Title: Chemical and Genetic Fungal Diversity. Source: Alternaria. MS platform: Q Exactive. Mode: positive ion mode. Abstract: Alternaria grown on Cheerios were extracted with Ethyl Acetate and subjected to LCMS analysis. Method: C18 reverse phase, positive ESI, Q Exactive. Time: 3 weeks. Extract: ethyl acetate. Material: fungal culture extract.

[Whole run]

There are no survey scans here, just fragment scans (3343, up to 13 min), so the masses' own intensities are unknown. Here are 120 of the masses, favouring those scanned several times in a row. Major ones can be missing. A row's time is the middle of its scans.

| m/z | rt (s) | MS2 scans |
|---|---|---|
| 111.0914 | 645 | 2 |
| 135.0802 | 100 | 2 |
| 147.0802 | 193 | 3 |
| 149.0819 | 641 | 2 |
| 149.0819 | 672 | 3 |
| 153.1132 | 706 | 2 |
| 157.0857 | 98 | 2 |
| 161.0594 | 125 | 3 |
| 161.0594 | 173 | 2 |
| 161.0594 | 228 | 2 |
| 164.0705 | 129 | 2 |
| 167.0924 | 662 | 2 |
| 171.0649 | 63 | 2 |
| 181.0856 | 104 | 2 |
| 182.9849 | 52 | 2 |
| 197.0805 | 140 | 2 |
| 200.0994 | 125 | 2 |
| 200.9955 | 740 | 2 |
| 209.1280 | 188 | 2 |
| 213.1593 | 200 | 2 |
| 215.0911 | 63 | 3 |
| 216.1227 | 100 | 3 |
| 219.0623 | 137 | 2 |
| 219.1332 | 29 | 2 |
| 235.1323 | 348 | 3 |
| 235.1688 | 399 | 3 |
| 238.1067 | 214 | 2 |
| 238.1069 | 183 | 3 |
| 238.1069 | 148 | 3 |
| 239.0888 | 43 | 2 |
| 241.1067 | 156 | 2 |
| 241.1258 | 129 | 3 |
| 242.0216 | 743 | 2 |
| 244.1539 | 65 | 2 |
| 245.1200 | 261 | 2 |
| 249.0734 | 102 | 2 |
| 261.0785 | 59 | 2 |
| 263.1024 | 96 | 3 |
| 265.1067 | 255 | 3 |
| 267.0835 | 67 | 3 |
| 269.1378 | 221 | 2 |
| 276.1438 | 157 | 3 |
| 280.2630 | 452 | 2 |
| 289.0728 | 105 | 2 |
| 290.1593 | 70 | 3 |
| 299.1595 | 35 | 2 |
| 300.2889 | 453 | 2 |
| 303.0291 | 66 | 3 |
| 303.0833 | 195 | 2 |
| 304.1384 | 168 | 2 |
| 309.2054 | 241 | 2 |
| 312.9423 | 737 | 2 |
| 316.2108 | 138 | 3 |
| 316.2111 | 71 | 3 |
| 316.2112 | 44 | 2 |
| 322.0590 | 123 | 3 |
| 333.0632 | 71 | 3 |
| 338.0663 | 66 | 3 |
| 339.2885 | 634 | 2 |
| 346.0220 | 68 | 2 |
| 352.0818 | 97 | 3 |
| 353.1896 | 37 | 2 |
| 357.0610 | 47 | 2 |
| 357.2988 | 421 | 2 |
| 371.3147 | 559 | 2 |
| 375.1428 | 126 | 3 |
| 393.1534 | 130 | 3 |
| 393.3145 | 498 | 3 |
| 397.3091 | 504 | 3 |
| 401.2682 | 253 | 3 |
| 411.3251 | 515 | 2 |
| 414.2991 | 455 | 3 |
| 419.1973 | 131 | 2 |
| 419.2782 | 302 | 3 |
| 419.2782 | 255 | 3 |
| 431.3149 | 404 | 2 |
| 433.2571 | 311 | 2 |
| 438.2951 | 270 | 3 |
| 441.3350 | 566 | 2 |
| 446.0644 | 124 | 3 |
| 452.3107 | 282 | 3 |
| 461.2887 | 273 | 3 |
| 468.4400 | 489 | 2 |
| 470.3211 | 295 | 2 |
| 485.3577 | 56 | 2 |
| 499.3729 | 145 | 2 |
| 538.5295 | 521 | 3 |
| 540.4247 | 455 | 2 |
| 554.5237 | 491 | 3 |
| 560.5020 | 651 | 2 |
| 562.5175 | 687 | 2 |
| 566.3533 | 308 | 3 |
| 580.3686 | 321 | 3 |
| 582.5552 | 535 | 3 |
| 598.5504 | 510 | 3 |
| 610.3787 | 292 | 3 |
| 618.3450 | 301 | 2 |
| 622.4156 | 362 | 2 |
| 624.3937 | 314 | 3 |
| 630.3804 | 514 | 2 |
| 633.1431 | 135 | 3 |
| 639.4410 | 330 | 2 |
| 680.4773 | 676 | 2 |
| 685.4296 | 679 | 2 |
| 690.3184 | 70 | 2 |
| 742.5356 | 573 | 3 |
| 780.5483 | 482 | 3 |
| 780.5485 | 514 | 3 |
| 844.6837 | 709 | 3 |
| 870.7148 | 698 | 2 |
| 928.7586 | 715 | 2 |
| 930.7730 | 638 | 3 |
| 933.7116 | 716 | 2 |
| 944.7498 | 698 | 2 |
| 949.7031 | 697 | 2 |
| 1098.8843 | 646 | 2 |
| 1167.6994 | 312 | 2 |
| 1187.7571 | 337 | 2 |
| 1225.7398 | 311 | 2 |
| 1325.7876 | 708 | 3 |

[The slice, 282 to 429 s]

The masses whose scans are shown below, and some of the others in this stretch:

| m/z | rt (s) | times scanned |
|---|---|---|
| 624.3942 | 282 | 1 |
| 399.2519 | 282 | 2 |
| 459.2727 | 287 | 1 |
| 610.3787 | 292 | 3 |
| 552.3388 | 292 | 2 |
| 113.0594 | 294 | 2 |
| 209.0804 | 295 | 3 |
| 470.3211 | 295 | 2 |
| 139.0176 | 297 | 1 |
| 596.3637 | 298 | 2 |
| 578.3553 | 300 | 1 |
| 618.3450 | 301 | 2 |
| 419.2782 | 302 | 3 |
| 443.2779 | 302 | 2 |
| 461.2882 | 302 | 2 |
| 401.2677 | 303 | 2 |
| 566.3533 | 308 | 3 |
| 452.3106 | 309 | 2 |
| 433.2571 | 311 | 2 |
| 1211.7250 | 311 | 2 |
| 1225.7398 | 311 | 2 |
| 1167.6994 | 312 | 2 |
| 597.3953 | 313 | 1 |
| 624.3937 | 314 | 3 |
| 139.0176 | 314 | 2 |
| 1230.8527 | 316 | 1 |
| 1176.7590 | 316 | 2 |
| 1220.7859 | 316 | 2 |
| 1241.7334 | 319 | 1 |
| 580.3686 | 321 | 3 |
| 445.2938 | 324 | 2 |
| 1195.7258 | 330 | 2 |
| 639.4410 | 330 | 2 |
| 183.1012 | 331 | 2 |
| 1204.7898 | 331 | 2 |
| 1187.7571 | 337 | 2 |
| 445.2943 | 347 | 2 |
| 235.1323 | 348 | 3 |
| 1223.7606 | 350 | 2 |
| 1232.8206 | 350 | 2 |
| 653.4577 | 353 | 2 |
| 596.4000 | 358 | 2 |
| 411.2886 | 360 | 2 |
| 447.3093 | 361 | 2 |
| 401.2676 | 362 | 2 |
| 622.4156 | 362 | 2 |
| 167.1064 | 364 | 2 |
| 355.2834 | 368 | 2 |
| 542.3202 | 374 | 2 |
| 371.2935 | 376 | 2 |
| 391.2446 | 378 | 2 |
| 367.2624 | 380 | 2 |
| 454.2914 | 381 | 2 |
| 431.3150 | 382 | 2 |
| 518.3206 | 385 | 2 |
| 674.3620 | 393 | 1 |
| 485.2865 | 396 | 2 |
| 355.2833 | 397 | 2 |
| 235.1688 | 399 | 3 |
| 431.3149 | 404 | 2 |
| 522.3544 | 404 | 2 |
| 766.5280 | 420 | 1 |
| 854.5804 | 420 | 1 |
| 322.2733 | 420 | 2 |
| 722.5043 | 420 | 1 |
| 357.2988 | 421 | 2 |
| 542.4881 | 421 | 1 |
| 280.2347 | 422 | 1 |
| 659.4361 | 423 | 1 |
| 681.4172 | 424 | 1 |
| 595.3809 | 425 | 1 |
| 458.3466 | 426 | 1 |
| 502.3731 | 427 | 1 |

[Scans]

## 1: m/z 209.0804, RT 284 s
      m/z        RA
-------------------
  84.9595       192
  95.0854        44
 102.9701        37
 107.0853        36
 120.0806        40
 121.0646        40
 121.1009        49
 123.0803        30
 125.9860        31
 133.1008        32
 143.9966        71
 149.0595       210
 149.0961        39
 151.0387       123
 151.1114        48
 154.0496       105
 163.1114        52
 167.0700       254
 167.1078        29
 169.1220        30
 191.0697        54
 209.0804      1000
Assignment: Precursor loses H2O to 191.0697, C2H2O to 167.0700, C2H4O2 to 149.0595, C3H2O3 to 123.0803. Fragments with one fitting formula: 154.0496 C7H8NO3+, 149.0961 C10H13O+, 133.1008 C10H13+, 123.0803 C8H11O+, 121.1009 C9H13+, 121.0646 C8H9O+, 107.0853 C8H11+, 95.0854 C7H11+.

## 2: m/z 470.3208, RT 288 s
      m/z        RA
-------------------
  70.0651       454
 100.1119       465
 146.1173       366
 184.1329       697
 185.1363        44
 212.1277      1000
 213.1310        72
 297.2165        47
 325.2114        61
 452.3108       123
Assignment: Ion C24H44N3O6+, likely [M+H]+ of C24H43N3O6; structure open. Confidence 0.81. Class: Carboxylic acids and derivatives.
Annotated peaks:
  70.0651 C4H8N+
  100.1119 C6H14N+
  146.1173 C7H16NO2+
  184.1329 C10H18NO2+
  212.1277 C11H18NO3+
  297.2165 C16H29N2O3+
  325.2114 C17H29N2O4+
  452.3108 C24H42N3O5+

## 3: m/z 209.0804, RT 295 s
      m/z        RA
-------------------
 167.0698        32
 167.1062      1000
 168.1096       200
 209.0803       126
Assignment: Best ion formula, uncertain: C11H13O4+. Some main peaks are unassigned, so the spectrum may be mixed.

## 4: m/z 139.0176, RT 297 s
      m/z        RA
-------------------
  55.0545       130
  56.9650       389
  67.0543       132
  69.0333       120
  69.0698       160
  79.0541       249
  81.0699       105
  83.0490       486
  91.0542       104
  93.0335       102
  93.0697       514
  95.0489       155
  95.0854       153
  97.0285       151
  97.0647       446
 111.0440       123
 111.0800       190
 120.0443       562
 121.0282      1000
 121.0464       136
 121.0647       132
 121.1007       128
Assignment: Likely calcium adduct ion: CaC4H7N2O+. This scan alone may not settle the call. Confidence 0.77.

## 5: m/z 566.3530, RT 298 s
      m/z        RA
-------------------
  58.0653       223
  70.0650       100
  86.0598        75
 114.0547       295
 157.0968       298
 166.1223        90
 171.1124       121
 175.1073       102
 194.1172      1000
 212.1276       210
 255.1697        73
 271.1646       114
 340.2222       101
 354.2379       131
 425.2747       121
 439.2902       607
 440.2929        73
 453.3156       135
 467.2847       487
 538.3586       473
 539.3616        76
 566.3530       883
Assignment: [M+H]+ of C28H47N5O7; a weak lead is CCC1OC(=O)CCNC(=O)C(C)N(C)C(=O)C(C(C)C)N(C)C(=O)C(C(C)CC)NC(=O)C2CCCN2C1=O or something close to it. Confidence 0.52. Class: Peptidomimetics.
Annotated peaks:
  58.0653 C3H8N+
  70.0650 C4H8N+
  86.0598 C4H8NO+
  114.0547 C5H8NO2+
  157.0968 C7H13N2O2+
  166.1223 C10H16NO+
  171.1124 C8H15N2O2+
  175.1073 C7H15N2O3+
  194.1172 C11H16NO2+
  212.1276 C11H18NO3+
  255.1697 C13H23N2O3+
  271.1646 C13H23N2O4+
  340.2222 C17H30N3O4+
  354.2379 C18H32N3O4+
  425.2747 C21H37N4O5+
  439.2902 C22H39N4O5+
  467.2847 C23H39N4O6+
  538.3586 C27H48N5O6+
  566.3530 precursor

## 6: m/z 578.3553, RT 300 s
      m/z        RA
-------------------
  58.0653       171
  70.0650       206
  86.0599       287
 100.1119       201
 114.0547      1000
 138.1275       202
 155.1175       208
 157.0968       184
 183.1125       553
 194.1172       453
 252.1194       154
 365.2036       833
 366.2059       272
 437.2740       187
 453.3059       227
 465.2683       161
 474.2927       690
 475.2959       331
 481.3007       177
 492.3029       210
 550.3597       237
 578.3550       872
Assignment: Ion C29H48N5O7+, likely [M+H]+ of C29H47N5O7; structure open. Confidence 0.80. Class: Peptidomimetics.
Annotated peaks:
  58.0653 C3H8N+
  70.0650 C4H8N+
  86.0599 C4H8NO+
  100.1119 C6H14N+
  114.0547 C5H8NO2+
  138.1275 C9H16N+
  155.1175 C8H15N2O+
  157.0968 C7H13N2O2+
  183.1125 C9H15N2O2+
  194.1172 C11H16NO2+
  252.1194 C8H18N3O6+
  365.2036 C14H29N4O7+
  437.2740 C22H37N4O5+
  453.3059 C23H41N4O5+
  465.2683 C23H37N4O6+
  474.2927 C21H40N5O7+
  481.3007 C24H41N4O6+
  550.3597 C28H48N5O6+
  578.3550 precursor

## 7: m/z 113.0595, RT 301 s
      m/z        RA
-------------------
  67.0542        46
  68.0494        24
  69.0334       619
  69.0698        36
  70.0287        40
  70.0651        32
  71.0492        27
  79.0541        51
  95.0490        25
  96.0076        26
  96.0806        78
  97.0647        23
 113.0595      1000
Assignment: Tentatively (Hydroxyethyl)methacrylate, C=C(C)C(=O)OCCO (C6H10O3, [M+H-H2O]+). Confidence 0.67.
Annotated peaks:
  67.0542 C5H7+
  69.0334 C4H5O+
  69.0698 C5H9+
  71.0492 C4H7O+
  95.0490 C6H7O+
  113.0595 precursor
Structure candidates for C6H10O3 [M+H-H2O]+, most likely first:
  (Hydroxyethyl)methacrylate, C=C(C)C(=O)OCCO (67%)
  something else (33%)

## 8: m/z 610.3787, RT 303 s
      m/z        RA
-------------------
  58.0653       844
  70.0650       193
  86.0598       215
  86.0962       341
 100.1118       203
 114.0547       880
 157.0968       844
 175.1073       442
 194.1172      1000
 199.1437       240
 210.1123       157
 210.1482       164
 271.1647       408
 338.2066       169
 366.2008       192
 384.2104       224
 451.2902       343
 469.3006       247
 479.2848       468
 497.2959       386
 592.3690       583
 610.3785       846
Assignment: [M+H]+ of C30H51N5O8; a weak lead is Hydroxydestruxin B, CCC(C)C1NC(=O)C2CCCN2C(=O)C(CC(C)(C)O)OC(=O)CCNC(=O)C(C)N(C)C(=O)C(C(C)C)N(C)C1=O or something close to it. Confidence 0.51. Class: Peptidomimetics.
Annotated peaks:
  58.0653 C3H8N+
  70.0650 C4H8N+
  86.0598 C4H8NO+
  86.0962 C5H12N+
  100.1118 C6H14N+
  114.0547 C5H8NO2+
  157.0968 C7H13N2O2+
  175.1073 C7H15N2O3+
  194.1172 C11H16NO2+
  199.1437 C10H19N2O2+
  210.1123 C11H16NO3+
  210.1482 C12H20NO2+
  271.1647 C13H23N2O4+
  338.2066 C17H28N3O4+
  366.2008 C18H28N3O5+
  451.2902 C23H39N4O5+
  469.3006 C23H41N4O6+
  479.2848 C24H39N4O6+
  497.2959 C24H41N4O7+
  592.3690 C30H50N5O7+
  610.3785 precursor

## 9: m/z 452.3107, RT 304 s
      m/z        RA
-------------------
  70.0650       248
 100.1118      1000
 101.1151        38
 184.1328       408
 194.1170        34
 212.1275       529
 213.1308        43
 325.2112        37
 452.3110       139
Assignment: Ion C24H42N3O5+, likely [M+H]+ of C24H41N3O5; structure open. Confidence 0.81. Class: Peptidomimetics.
Annotated peaks:
  70.0650 C4H8N+
  100.1118 C6H14N+
  184.1328 C10H18NO2+
  212.1275 C11H18NO3+
  452.3110 precursor

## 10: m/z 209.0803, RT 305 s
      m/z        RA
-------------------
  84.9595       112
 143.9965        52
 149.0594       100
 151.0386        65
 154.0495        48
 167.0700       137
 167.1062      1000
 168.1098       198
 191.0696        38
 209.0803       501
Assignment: Best ion formula, uncertain: C11H13O4+. Some main peaks are unassigned, so the spectrum may be mixed.

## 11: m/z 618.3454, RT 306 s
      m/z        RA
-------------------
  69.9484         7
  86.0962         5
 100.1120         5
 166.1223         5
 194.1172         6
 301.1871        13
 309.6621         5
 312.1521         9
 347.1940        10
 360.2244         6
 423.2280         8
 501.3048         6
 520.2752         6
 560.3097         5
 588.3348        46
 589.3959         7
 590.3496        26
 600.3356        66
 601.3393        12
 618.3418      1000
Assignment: Precursor loses H2O to 600.3356, CO to 590.3496, CH2O to 588.3348. Fragments with one fitting formula: 166.1223 C10H16NO+, 100.1120 C6H14N+, 86.0962 C5H12N+.

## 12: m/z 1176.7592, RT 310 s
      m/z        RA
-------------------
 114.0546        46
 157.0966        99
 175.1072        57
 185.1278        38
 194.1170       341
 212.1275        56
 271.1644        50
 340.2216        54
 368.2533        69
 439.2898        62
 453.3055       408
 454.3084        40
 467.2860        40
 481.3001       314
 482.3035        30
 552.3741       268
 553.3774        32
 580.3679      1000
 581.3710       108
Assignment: The ion is C58H102N11O14+. This ion alone may not settle the call. Some main peaks are unassigned, so the spectrum may be mixed.

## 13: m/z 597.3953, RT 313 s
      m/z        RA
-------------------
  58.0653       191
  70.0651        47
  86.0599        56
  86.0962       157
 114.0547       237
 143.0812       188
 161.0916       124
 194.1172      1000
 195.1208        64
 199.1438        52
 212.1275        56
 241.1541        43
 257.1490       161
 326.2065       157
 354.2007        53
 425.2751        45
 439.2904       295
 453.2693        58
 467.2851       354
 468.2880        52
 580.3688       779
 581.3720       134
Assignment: [M+NH4]+ of C29H49N5O7; probably destruxin B2, CC(C)CC1OC(=O)CCNC(=O)C(C)N(C)C(=O)C(C(C)C)N(C)C(=O)C(C(C)C)NC(=O)C2CCCN2C1=O or a near isomer. Confidence 0.83. Class: Peptidomimetics.
Annotated peaks:
  58.0653 C3H8N+
  70.0651 C4H8N+
  86.0599 C4H8NO+
  86.0962 C5H12N+
  114.0547 C5H8NO2+
  143.0812 C6H11N2O2+
  161.0916 C6H13N2O3+
  194.1172 C11H16NO2+
  199.1438 C10H19N2O2+
  212.1275 C11H18NO3+
  241.1541 C12H21N2O3+
  257.1490 C12H21N2O4+
  326.2065 C16H28N3O4+
  354.2007 C17H28N3O5+
  425.2751 C21H37N4O5+
  439.2904 C22H39N4O5+
  453.2693 C22H37N4O6+
  467.2851 C23H39N4O6+
  580.3688 C29H50N5O7+

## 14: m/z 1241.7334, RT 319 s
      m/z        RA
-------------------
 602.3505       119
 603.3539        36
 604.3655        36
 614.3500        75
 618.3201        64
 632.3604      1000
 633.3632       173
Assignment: Best ion formula, uncertain: C60H102N10NaO16+. This ion alone may not settle the call. Some main peaks are unassigned, so the spectrum may be mixed.

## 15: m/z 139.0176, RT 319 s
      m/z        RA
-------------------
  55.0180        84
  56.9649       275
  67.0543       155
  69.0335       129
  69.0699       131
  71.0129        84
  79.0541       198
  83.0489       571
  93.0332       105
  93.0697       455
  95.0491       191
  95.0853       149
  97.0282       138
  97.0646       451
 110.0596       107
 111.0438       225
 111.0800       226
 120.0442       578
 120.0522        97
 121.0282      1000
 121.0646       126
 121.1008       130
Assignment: Likely calcium adduct ion: CaC4H7N2O+. This scan alone may not settle the call. Confidence 0.77.

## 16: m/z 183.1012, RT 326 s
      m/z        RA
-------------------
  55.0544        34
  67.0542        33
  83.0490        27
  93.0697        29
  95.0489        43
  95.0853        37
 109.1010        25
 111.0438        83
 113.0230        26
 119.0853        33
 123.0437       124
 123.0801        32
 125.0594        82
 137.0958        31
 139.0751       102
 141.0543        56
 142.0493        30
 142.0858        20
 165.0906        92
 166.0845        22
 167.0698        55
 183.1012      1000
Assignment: Ion C10H15O3+, likely [M+H]+ of C10H14O3; structure open. Confidence 0.86.
Annotated peaks:
  55.0544 C4H7+
  67.0542 C5H7+
  83.0490 C5H7O+
  93.0697 C7H9+
  95.0489 C6H7O+
  95.0853 C7H11+
  109.1010 C8H13+
  111.0438 C6H7O2+
  113.0230 C5H5O3+
  119.0853 C9H11+
  123.0437 C7H7O2+
  123.0801 C8H11O+
  125.0594 C7H9O2+
  137.0958 C9H13O+
  139.0751 C8H11O2+
  141.0543 C7H9O3+
  165.0906 C10H13O2+
  167.0698 C9H11O3+
  183.1012 precursor

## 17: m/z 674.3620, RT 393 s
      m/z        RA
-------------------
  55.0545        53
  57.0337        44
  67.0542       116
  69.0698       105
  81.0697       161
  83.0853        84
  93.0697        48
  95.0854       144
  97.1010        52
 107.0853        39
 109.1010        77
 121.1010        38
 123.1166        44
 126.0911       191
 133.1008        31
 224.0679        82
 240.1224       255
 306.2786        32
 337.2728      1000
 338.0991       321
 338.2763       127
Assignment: Fragments with one fitting formula: 126.0911 C7H12NO+, 109.1010 C8H13+, 97.1010 C7H13+, 95.0854 C7H11+, 83.0853 C6H11+, 81.0697 C6H9+, 69.0698 C5H9+, 67.0542 C5H7+, 55.0545 C4H7+.

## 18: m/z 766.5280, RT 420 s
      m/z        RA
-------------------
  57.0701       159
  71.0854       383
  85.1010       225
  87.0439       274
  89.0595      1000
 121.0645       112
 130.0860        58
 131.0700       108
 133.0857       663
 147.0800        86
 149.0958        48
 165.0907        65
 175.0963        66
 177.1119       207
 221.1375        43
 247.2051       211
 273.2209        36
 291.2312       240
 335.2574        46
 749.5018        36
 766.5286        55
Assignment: [M+NH4]+ of C39H72O13; a weak lead is CCCCCCCCCc1ccc(OCCOCCOCCOCCOCCOCCOCCOCCOCCOCCOCCOCCO)cc1 or something close to it. Confidence 0.52.
Annotated peaks:
  57.0701 C4H9+
  71.0854 C5H11+
  85.1010 C6H13+
  87.0439 C4H7O2+
  89.0595 C4H9O2+
  121.0645 C8H9O+
  131.0700 C6H11O3+
  133.0857 C6H13O3+
  147.0800 C10H11O+
  149.0958 C10H13O+
  165.0907 C10H13O2+
  175.0963 C8H15O4+
  177.1119 C8H17O4+
  221.1375 C10H21O5+
  247.2051 C17H27O+
  291.2312 C19H31O2+
  335.2574 C21H35O3+
  766.5286 precursor
Structure candidates for C39H72O13 [M+NH4]+, most likely first:
  CCCCCCCCCc1ccc(OCCOCCOCCOCCOCCOCCOCCOCCOCCOCCOCCOCCO)cc1 (33%)
  CCCCCCC(C)(C)c1ccc(OCCOCCOCCOCCOCCOCCOCCOCCOCCOCCOCCOCCO)cc1 (4%)
  something else (63%)

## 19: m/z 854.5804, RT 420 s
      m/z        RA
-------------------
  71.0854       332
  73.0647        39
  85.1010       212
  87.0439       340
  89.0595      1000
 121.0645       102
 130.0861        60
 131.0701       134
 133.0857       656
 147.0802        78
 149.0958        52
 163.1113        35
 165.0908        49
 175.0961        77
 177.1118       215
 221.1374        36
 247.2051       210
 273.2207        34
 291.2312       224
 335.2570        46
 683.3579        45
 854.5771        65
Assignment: [M+NH4]+ of C43H80O15; a weak lead is CCCCCCCCCc1ccc(OCCOCCOCCOCCOCCOCCOCCOCCOCCOCCOCCOCCOCCOCCO)cc1 or something close to it. Confidence 0.52. Class: Phenol ethers.
Annotated peaks:
  71.0854 C5H11+
  85.1010 C6H13+
  87.0439 C4H7O2+
  89.0595 C4H9O2+
  121.0645 C8H9O+
  131.0701 C6H11O3+
  133.0857 C6H13O3+
  147.0802 C10H11O+
  149.0958 C10H13O+
  165.0908 C10H13O2+
  175.0961 C8H15O4+
  177.1118 C8H17O4+
  247.2051 C17H27O+
  291.2312 C19H31O2+
  335.2570 C21H35O3+
  854.5771 precursor
Structure candidates for C43H80O15 [M+NH4]+, most likely first:
  CCCCCCCCCc1ccc(OCCOCCOCCOCCOCCOCCOCCOCCOCCOCCOCCOCCOCCOCCO)cc1 (33%)
  CCC(C)CCC(CC)c1ccc(OCCOCCOCCOCCOCCOCCOCCOCCOCCOCCOCCOCCOCCOCCO)cc1 (6%)
  CCCCCCC(C)(C)c1ccc(OCCOCCOCCOCCOCCOCCOCCOCCOCCOCCOCCOCCOCCOCCO)cc1 (4%)
  something else (57%)

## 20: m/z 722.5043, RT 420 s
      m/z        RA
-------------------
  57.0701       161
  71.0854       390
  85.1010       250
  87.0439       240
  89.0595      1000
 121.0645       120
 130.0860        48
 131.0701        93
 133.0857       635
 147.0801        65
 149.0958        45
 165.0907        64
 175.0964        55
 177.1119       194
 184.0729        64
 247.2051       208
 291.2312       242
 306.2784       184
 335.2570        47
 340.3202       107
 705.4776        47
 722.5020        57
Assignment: [M+NH4]+ of C37H68O12; a weak lead is CCCCCCCCCc1ccc(OCCOCCOCCOCCOCCOCCOCCOCCOCCOCCOCCO)cc1 or something close to it. Confidence 0.52. Class: Phenol ethers.
Annotated peaks:
  57.0701 C4H9+
  71.0854 C5H11+
  85.1010 C6H13+
  87.0439 C4H7O2+
  89.0595 C4H9O2+
  121.0645 C8H9O+
  131.0701 C6H11O3+
  133.0857 C6H13O3+
  147.0801 C10H11O+
  149.0958 C10H13O+
  165.0907 C10H13O2+
  175.0964 C8H15O4+
  177.1119 C8H17O4+
  247.2051 C17H27O+
  291.2312 C19H31O2+
  306.2784 C20H36NO+
  335.2570 C21H35O3+
  340.3202 C21H42NO2+
  705.4776 C37H69O12+
  722.5020 precursor
Structure candidates for C37H68O12 [M+NH4]+, most likely first:
  CCCCCCCCCc1ccc(OCCOCCOCCOCCOCCOCCOCCOCCOCCOCCOCCO)cc1 (37%)
  CCCCCCC(C)(C)c1ccc(OCCOCCOCCOCCOCCOCCOCCOCCOCCOCCOCCO)cc1 (11%)
  CCC(C)CCC(CC)c1ccc(OCCOCCOCCOCCOCCOCCOCCOCCOCCOCCOCCO)cc1 (6%)
  something else (46%)

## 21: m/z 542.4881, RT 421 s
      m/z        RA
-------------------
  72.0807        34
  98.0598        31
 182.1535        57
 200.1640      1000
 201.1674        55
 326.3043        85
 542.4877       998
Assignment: Best ion formula, uncertain: C31H64N3O4+. Confidence 0.58.
Annotated peaks:
  182.1535 C11H20NO+
  200.1640 C11H22NO2+
  326.3043 C20H40NO2+
  542.4877 precursor

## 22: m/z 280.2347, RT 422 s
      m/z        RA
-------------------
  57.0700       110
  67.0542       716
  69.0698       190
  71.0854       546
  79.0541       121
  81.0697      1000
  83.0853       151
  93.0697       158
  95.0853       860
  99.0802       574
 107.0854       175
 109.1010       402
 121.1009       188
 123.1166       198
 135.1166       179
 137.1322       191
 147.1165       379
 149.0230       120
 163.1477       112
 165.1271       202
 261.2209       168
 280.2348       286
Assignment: Best ion formula, uncertain: C18H31O2+. What was isolated is the M+1 isotope of that ion. Confidence 0.83.

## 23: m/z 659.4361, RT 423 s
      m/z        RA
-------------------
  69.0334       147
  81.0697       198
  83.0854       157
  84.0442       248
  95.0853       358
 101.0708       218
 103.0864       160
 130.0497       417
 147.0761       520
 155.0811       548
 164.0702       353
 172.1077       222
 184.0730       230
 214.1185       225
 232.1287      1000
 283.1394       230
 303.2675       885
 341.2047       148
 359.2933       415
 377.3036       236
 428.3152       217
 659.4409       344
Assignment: [M+H]+ of C36H58N4O7; a weak lead is Fusaristatin A, C=C1NC(=O)C(C)C(CCC(C)C(=O)C=CC(C)=CCCC(C)CCCCCC)OC(=O)C(CCC(N)=O)NC(=O)C(C)CNC1=O or something close to it. Confidence 0.69.
Annotated peaks:
  69.0334 C4H5O+
  81.0697 C6H9+
  83.0854 C6H11+
  84.0442 C4H6NO+
  95.0853 C7H11+
  101.0708 C4H9N2O+
  103.0864 C4H11N2O+
  130.0497 C5H8NO3+
  147.0761 C5H11N2O3+
  155.0811 C7H11N2O2+
  164.0702 C9H10NO2+
  172.1077 C7H14N3O2+
  214.1185 C9H16N3O3+
  232.1287 C9H18N3O4+
  283.1394 C12H19N4O4+
  303.2675 C21H35O+
  359.2933 C24H39O2+
  377.3036 C24H41O3+
  428.3152 C27H42NO3+
  659.4409 precursor

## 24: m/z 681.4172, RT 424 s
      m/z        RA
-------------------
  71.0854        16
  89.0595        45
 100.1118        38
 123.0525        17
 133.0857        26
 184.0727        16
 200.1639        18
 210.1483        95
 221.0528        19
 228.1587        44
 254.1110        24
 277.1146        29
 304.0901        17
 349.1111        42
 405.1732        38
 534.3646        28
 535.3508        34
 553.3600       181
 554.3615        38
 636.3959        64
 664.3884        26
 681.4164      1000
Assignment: Comes out with scan 23, and together they fit one molecule, C36H58N4O7, as [M+H]+ there and [M+Na]+ here. So this ion is probably C36H58N4NaO7+.
Annotated peaks:
  71.0854 C5H11+
  100.1118 C6H14N+
  123.0525 C4H8N2NaO+
  200.1639 C11H22NO2+
  210.1483 C12H20NO2+
  221.0528 C8H10N2NaO4+
  228.1587 C12H22NO3+
  254.1110 C9H17N3NaO4+
  304.0901 C12H15N3NaO5+
  349.1111 C13H18N4NaO6+
  405.1732 C17H26N4NaO6+
  534.3646 C31H49N3NaO3+
  636.3959 C35H55N3NaO6+
  681.4164 precursor
Structure candidates for C36H58N4O7 [M+Na]+, most likely first:
  Fusaristatin A, C=C1NC(=O)C(C)C(CCC(C)C(=O)C=CC(C)=CCCC(C)CCCCCC)OC(=O)C(CCC(N)=O)NC(=O)C(C)CNC1=O (50%)
  something else (50%)

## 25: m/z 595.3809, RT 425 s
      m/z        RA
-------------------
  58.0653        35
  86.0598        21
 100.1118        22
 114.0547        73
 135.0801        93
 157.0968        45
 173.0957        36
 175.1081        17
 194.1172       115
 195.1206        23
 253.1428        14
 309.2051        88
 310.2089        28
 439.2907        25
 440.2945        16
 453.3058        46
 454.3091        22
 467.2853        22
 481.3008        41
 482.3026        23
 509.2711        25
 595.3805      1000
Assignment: Candidate ion formulas, none certain: C29H51N6O7+ 0.23. Fragments with one fitting formula: 157.0968 C7H13N2O2+, 135.0801 C9H11O+, 114.0547 C5H8NO2+, 100.1118 C6H14N+, 86.0598 C4H8NO+, 58.0653 C3H8N+.

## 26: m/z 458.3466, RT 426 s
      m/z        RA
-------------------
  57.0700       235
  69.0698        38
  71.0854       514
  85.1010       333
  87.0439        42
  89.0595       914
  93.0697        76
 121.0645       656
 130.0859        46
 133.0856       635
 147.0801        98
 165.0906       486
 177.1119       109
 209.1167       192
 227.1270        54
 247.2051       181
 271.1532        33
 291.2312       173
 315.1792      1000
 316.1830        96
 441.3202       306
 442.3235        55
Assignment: Ion C25H48NO6+, likely [M+NH4]+ of C25H44O6; structure open. Confidence 0.98. Class: Benzene and substituted derivatives.
Annotated peaks:
  57.0700 C4H9+
  71.0854 C5H11+
  85.1010 C6H13+
  87.0439 C4H7O2+
  93.0697 C7H9+
  121.0645 C8H9O+
  147.0801 C10H11O+
  165.0906 C10H13O2+
  209.1167 C12H17O3+
  227.1270 C12H19O4+
  247.2051 C17H27O+
  315.1792 C16H27O6+
  441.3202 C25H45O6+
Structure candidates for C25H44O6 [M+NH4]+, most likely first:
  CCCCCCC(C)(C)c1ccc(OCCOCCOCCOCCOCCO)cc1 (28%)
  CCCCCCCCCc1ccc(OCCOCCOCCOCCOCCO)cc1 (14%)
  something else (58%)

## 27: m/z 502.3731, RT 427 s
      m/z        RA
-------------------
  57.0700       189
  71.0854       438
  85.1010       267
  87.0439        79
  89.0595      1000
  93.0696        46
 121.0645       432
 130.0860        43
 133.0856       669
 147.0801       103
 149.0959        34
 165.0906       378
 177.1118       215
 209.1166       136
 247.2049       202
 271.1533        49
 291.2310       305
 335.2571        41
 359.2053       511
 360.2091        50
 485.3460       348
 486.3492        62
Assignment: Ion C27H52NO7+, likely [M+NH4]+ of C27H48O7; structure open. Confidence 0.98. Class: Benzene and substituted derivatives.
Annotated peaks:
  57.0700 C4H9+
  71.0854 C5H11+
  85.1010 C6H13+
  87.0439 C4H7O2+
  93.0696 C7H9+
  121.0645 C8H9O+
  147.0801 C10H11O+
  165.0906 C10H13O2+
  209.1166 C12H17O3+
  247.2049 C17H27O+
  271.1533 C14H23O5+
  359.2053 C18H31O7+
  485.3460 C27H49O7+
Structure candidates for C27H48O7 [M+NH4]+, most likely first:
  CCCCCCC(C)(C)c1ccc(OCCOCCOCCOCCOCCOCCO)cc1 (21%)
  CCCCCCCCCc1ccc(OCCOCCOCCOCCOCCOCCO)cc1 (14%)
  something else (65%)

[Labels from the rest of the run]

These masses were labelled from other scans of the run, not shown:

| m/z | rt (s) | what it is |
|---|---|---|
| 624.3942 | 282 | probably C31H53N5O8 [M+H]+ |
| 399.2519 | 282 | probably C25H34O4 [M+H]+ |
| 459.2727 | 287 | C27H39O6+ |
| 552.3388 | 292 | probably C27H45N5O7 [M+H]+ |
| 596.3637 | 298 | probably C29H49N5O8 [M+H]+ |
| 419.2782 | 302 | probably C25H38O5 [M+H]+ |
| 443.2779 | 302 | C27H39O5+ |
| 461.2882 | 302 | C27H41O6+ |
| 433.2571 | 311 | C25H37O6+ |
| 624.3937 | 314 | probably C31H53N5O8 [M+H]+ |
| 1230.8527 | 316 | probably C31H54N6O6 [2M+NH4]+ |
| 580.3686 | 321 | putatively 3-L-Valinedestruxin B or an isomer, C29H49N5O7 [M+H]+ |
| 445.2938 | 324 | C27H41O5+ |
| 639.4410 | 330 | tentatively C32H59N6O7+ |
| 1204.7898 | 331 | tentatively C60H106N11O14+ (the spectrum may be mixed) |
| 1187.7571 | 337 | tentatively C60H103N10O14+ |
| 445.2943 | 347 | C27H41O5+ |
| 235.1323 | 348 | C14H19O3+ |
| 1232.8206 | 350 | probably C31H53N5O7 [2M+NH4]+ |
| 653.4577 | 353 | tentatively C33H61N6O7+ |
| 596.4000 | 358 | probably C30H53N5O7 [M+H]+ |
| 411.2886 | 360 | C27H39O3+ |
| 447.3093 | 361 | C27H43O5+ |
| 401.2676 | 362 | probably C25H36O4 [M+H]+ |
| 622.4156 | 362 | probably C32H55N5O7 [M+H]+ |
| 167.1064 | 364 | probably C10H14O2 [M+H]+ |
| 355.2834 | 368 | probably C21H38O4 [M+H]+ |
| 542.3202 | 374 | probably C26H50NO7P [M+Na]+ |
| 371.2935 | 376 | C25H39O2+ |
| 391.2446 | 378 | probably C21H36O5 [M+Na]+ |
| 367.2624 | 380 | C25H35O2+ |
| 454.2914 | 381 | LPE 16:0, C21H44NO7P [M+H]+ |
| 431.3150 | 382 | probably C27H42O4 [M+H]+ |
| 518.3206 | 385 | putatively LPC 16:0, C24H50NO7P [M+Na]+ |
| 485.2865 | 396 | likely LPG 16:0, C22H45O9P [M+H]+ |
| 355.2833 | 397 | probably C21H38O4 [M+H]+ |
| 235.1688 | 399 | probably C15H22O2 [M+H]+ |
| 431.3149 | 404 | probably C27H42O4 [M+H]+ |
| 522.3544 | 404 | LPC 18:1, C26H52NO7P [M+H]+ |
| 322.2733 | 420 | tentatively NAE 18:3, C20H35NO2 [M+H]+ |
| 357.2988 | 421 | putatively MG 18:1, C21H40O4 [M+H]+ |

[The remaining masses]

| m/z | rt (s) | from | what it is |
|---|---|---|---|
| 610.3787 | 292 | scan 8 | tentatively Hydroxydestruxin B or an isomer, C30H51N5O8 [M+H]+ |
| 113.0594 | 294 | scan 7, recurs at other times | tentatively (Hydroxyethyl)methacrylate, C6H10O3 [M+H-H2O]+, usually a lab contaminant (perhaps background, or a peak's tail) |
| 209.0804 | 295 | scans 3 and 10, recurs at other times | tentatively C11H13O4+ (the spectrum may be mixed) (perhaps background, or a peak's tail) |
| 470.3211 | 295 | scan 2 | probably C24H43N3O6 [M+H]+ |
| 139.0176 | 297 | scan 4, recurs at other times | probably a calcium adduct ion (perhaps background, or a peak's tail) |
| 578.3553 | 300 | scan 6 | probably C29H47N5O7 [M+H]+ |
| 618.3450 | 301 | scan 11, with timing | probably [M+Na]+ of the molecule that gives 596.3637 (C29H49N5O8) |
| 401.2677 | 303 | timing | probably [M+H-H2O]+ of the molecule that gives 419.2782 (C25H38O5) |
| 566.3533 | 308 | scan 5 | tentatively CCC1OC(=O)CCNC(=O)C(C)N(C)C(=O)C(C(C)C)N(C)C(=O)C(C(C)CC)NC(=O)C2CCCN2C1=O or an isomer, C28H47N5O7 [M+H]+ |
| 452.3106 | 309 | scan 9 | probably C24H41N3O5 [M+H]+ |
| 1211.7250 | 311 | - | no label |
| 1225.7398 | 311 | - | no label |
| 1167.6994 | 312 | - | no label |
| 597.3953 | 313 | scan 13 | likely destruxin B2 or an isomer, C29H49N5O7 [M+NH4]+ |
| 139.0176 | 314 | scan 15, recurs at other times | probably a calcium adduct ion (perhaps background, or a peak's tail) |
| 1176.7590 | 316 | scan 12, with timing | probably [2M+NH4]+ of the molecule that gives 597.3953 (likely destruxin B2 or an isomer) |
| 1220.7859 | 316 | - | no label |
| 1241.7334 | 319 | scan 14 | tentatively C60H102N10NaO16+ (the spectrum may be mixed) |
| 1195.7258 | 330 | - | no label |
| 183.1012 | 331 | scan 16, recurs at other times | probably C10H14O3 [M+H]+ (perhaps background, or a peak's tail) |
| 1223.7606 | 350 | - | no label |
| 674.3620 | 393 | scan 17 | no label |
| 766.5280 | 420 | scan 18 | tentatively CCCCCCCCCc1ccc(OCCOCCOCCOCCOCCOCCOCCOCCOCCOCCOCCOCCO)cc1 or an isomer, C39H72O13 [M+NH4]+, usually a lab contaminant |
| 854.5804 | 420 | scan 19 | tentatively CCCCCCCCCc1ccc(OCCOCCOCCOCCOCCOCCOCCOCCOCCOCCOCCOCCOCCOCCO)cc1 or an isomer, C43H80O15 [M+NH4]+, usually a lab contaminant |
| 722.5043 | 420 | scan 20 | tentatively CCCCCCCCCc1ccc(OCCOCCOCCOCCOCCOCCOCCOCCOCCOCCOCCO)cc1 or an isomer, C37H68O12 [M+NH4]+, usually a lab contaminant |
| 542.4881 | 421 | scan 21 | tentatively C31H64N3O4+ |
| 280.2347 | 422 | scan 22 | perhaps an isotope peak of C18H31O2+ |
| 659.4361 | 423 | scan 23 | tentatively Fusaristatin A or an isomer, C36H58N4O7 [M+H]+ |
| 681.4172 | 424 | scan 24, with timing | probably [M+Na]+ of the molecule that gives 659.4361 (tentatively Fusaristatin A or an isomer) |
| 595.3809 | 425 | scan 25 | no label |
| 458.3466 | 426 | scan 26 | probably C25H44O6 [M+NH4]+, in a PEG-type series, so probably a contaminant |
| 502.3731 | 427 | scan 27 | probably C27H48O7 [M+NH4]+, in a PEG-type series, so probably a contaminant |

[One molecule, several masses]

- At 298 s, 2 masses probably come from one molecule, C29H49N5O8: 596.3637 [M+H]+ and 618.3450 [M+Na]+.
- At 302 s, 2 masses probably come from one molecule, C25H38O5: 419.2782 [M+H]+ and 401.2677 [M+H-H2O]+.
- At 313 s, 2 masses probably come from one molecule, likely destruxin B2 or an isomer (C29H49N5O7): 597.3953 [M+NH4]+ and 1176.7590 [2M+NH4]+.
- At 423 s, 2 masses probably come from one molecule, tentatively Fusaristatin A or an isomer (C36H58N4O7): 659.4361 [M+H]+ and 681.4172 [M+Na]+.